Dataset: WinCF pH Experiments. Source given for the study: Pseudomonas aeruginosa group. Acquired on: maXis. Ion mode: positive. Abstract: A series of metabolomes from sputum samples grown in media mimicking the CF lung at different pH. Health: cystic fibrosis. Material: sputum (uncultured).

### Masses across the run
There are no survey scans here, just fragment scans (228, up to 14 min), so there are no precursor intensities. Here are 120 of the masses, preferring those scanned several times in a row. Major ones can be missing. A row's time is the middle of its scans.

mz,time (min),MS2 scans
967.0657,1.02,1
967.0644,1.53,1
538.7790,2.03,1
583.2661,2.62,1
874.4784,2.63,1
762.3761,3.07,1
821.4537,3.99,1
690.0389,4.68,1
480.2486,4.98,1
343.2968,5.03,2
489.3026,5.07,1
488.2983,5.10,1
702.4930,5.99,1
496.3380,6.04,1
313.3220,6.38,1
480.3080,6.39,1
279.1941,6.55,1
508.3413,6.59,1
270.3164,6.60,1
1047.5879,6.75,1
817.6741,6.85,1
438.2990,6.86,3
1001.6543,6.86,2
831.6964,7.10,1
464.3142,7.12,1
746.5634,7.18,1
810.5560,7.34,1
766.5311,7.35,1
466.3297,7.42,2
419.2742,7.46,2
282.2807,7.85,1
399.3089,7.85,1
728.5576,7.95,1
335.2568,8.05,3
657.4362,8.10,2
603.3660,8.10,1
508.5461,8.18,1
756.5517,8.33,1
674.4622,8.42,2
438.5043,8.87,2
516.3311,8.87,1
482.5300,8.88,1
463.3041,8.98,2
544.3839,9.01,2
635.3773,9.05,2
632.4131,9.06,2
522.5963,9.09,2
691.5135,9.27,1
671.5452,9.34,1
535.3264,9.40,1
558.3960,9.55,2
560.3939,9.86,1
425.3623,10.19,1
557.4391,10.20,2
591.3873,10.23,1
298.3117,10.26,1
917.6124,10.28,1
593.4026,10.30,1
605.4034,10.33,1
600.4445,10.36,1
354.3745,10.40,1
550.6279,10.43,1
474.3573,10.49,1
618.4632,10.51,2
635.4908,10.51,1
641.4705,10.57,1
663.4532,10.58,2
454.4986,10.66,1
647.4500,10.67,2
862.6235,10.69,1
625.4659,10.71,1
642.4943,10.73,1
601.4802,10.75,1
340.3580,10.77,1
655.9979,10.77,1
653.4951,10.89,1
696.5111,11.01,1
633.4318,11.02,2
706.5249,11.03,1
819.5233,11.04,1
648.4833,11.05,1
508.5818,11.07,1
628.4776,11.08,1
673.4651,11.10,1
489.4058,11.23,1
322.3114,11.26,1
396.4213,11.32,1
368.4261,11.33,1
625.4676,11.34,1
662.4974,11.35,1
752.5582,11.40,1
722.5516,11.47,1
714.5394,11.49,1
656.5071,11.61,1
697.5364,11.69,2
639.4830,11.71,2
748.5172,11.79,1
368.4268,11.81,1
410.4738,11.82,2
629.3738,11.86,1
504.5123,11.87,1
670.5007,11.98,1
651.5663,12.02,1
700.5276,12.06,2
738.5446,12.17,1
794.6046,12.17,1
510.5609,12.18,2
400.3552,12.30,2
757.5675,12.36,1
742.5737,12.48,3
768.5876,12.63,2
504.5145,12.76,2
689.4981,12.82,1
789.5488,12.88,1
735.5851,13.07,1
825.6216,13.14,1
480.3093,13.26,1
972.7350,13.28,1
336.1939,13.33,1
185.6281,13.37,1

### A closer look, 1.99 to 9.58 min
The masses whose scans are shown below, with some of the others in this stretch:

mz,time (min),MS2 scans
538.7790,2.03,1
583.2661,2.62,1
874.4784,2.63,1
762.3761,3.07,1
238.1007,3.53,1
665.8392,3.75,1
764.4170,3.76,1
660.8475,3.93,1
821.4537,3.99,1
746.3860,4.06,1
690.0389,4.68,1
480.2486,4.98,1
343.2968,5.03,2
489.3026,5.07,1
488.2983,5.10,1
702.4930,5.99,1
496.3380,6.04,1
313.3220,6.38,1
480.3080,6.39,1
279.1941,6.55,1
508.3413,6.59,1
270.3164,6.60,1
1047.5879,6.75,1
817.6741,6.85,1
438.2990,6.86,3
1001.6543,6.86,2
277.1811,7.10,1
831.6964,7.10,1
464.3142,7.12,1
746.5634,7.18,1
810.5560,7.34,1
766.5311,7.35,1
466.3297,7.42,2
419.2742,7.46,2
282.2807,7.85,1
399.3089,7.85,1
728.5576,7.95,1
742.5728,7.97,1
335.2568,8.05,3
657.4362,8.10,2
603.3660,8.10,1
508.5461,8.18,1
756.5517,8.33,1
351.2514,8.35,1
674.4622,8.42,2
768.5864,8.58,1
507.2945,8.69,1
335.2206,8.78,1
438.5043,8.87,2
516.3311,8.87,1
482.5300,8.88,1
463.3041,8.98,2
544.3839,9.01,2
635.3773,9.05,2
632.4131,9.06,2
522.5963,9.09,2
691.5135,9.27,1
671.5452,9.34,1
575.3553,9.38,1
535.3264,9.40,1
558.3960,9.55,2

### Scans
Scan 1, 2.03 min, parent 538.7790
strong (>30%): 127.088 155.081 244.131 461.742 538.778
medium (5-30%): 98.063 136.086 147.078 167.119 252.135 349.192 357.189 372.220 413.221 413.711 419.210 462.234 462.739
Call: No annotation.

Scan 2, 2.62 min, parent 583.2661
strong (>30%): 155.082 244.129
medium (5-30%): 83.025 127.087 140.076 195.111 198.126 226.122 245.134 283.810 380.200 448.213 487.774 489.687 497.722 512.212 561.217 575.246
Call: By mass alone: 127.087 C6H11N2O+, 83.025 C3H3N2O+.

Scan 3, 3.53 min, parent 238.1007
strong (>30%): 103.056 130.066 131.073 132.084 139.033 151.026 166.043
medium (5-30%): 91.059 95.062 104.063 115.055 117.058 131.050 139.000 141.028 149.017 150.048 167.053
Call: Best ion formula, uncertain: C13H17ClNO+. Much of the strong signal is not assigned to this ion.

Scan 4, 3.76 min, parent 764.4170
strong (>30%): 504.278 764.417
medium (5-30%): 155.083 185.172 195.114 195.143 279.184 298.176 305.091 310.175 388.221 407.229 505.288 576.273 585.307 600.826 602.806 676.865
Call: Best ion formula, uncertain: C34H59N7NaO11+. This ion alone may not settle the call. Confidence 0.68.

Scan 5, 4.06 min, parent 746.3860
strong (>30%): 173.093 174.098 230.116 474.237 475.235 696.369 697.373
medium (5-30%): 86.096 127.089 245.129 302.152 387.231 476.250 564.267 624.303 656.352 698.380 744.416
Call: Losses from the precursor: CH4S to 698.380. By mass alone: 86.096 C5H12N+. Possible markers: 86.096 (leucine or isoleucine immonium).

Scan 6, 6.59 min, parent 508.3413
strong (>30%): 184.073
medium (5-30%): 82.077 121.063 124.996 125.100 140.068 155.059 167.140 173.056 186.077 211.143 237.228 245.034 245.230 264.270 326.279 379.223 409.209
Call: Best ion formula, uncertain: C25H51NO7P+.

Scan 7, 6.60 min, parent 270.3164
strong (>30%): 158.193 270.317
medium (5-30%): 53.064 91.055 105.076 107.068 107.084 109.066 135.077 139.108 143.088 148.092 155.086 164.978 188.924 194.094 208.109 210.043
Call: No confident match or formula.

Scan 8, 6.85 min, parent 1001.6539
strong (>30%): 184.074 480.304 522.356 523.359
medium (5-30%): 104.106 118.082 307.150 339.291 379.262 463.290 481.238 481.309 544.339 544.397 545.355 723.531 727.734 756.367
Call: By mass alone: 104.106 C5H14NO+.

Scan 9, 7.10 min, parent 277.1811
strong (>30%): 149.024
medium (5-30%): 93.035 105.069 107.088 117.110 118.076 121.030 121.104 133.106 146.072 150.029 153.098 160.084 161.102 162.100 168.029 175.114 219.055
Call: Best ion formula, uncertain: C17H25O3+. Confidence 0.66.
Fragment ions:
  105.069 = C8H9+ (loss of C9H16O3)
  149.024 = C8H5O3+ (loss of C9H20)

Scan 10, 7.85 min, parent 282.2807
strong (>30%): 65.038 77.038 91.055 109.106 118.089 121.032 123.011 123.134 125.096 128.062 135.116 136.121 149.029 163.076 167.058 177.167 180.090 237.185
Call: Best ion formula, uncertain: C18H36NO+. This scan alone may not settle the call. Much of the strong signal is not assigned to this ion.

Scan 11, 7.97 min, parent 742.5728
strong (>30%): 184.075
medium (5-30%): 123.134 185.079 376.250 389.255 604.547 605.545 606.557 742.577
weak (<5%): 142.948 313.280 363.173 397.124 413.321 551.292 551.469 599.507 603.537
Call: Lipid: PC O-34:3 (C42H80NO7P, [M+H]+).
Fragment ions:
  184.075 = C12H10NO+
  376.250 = C22H34NO4+
  603.537 = C39H71O4+ (loss of C3H10NO3P)
  606.557 = C35H77NO4P+ (loss of C7H4O3)
  742.577 = C42H81NO7P+ (precursor)

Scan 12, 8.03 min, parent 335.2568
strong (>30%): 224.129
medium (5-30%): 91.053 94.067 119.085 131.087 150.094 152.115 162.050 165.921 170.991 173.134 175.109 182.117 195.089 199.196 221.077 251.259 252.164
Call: By mass alone: 119.085 C9H11+.

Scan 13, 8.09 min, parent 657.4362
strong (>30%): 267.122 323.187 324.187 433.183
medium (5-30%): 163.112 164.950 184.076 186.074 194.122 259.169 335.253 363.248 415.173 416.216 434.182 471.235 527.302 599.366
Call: By mass alone: 163.112 C11H15O+.

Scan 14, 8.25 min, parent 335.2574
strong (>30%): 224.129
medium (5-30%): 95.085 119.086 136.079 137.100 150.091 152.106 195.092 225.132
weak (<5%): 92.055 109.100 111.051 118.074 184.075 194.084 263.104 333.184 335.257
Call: Best ion formula, uncertain: C21H35O3+. Much of the strong signal is not assigned to this ion.

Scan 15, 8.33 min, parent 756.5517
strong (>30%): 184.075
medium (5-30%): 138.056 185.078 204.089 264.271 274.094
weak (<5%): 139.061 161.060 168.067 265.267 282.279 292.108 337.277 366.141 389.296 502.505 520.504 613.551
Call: Level 3: PC 34:3 | C42H78NO8P | [M+H]+.
Fragment ions:
  138.056 = C7H8NO2+
  184.075 = C12H10NO+

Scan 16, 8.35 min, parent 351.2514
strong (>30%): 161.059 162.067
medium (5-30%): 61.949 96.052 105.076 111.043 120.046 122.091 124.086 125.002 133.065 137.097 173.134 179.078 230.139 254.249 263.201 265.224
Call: Candidate ion formulas, none certain: C21H35O4+ 0.26. By mass alone: 137.097 C9H13O+.

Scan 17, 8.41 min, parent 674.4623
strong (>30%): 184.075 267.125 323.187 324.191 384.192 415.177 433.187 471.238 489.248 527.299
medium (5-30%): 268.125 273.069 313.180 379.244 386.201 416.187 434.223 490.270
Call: No confident match or formula.

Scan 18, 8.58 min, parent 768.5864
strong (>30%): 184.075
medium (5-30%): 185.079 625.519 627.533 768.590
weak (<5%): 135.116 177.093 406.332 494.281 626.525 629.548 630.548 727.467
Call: Level 3: PC O-36:4 | C44H82NO7P | [M+H]+. Sum composition; the individual chains are not resolved.
Fragment ions:
  184.075 = C12H10NO+
  627.533 = C41H71O4+
  629.548 = C41H73O4+ (loss of C3H10NO3P)
  768.590 = C44H83NO7P+ (precursor)

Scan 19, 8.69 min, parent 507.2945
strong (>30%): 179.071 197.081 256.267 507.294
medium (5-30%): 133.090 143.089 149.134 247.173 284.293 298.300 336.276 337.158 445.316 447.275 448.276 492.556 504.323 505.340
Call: Losses from the precursor: C2H4O2 to 447.275.

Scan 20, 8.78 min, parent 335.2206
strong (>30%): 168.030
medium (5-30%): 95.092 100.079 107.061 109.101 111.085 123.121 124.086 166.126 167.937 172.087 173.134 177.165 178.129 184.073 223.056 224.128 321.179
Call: Best ion formula, uncertain: C18H32NaO4+. This ion alone may not settle the call. Much of the strong signal is not assigned to this ion.

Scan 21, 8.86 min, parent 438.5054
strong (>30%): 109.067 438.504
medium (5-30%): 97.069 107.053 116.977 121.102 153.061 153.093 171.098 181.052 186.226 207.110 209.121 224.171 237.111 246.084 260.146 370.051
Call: By mass alone: 121.102 C9H13+.

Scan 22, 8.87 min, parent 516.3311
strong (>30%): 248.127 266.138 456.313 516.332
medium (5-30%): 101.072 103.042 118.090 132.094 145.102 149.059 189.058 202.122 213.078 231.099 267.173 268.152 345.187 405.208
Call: Best ion formula, uncertain: C28H47NNaO6+. This scan alone may not settle the call. Confidence 0.70.
Fragment ions:
  103.042 = C7H5N+•
  132.094 = C10H12+•
  149.059 = C9H9O2+
  202.122 = C13H16NO+
  213.078 = C13H11NO2+•
  231.099 = C12H16NaO3+
  268.152 = C12H23NNaO4+
  456.313 = C28H42NO4+
  516.332 = C28H47NNaO6+ (precursor)

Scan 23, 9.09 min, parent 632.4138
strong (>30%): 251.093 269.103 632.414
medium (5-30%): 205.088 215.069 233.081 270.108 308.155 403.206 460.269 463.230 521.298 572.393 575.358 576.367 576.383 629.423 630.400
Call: Losses from the precursor: C2H4O2 to 572.393.

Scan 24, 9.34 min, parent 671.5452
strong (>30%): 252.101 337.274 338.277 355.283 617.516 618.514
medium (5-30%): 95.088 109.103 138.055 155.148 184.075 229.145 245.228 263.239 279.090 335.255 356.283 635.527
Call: Not annotated.

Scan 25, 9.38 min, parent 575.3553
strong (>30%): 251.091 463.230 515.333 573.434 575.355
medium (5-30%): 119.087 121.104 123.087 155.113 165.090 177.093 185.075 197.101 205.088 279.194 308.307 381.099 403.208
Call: Best ion formula, uncertain: C31H52NaO8+.

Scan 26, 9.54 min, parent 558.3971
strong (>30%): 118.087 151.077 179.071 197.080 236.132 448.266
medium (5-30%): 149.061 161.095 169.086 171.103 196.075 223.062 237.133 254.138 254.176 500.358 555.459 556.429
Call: By mass alone: 118.087 C5H12NO2+.

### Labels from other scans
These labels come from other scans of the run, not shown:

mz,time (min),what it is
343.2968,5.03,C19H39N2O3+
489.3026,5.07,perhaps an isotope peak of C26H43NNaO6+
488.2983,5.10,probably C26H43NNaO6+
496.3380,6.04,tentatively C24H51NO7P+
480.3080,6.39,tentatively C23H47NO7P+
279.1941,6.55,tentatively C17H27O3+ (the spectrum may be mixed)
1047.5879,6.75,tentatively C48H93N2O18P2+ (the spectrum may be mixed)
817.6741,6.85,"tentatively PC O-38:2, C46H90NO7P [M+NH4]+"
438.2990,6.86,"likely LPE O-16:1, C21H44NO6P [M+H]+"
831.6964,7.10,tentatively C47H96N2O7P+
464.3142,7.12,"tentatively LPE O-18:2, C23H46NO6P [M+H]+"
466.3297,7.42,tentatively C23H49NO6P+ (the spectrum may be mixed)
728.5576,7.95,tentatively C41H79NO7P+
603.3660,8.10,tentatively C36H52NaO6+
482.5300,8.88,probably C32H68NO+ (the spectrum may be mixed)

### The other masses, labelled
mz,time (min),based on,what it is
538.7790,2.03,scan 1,unassigned
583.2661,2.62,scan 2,unassigned
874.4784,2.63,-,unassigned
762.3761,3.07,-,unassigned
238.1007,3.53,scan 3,tentatively C13H17ClNO+ (the spectrum may be mixed)
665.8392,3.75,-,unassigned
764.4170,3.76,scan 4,tentatively C34H59N7NaO11+
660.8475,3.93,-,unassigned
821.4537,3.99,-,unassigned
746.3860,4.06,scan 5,unassigned
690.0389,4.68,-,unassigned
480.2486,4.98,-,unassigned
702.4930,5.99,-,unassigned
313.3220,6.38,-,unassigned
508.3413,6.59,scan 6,tentatively C25H51NO7P+
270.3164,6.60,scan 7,unassigned
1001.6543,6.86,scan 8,unassigned
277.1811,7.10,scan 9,tentatively C17H25O3+
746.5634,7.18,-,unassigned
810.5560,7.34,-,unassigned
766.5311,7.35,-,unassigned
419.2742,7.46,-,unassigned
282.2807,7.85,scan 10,tentatively C18H36NO+ (the spectrum may be mixed)
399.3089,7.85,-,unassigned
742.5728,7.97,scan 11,"PC O-34:3, C42H80NO7P [M+H]+"
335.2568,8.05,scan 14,tentatively C21H35O3+ (the spectrum may be mixed)
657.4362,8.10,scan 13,unassigned
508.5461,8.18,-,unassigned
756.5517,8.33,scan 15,"PC 34:3, C42H78NO8P [M+H]+"
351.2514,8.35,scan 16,unassigned
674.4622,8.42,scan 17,unassigned
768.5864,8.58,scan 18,"PC O-36:4, C44H82NO7P [M+H]+"
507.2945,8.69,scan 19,unassigned
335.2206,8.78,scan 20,tentatively C18H32NaO4+ (the spectrum may be mixed)
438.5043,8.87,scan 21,unassigned
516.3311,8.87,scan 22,tentatively C28H47NNaO6+
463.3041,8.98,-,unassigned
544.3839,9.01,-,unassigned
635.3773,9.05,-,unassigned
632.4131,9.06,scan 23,unassigned
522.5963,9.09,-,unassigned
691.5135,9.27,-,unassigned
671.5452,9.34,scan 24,unassigned
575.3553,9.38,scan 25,tentatively C31H52NaO8+
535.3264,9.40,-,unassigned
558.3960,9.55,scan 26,unassigned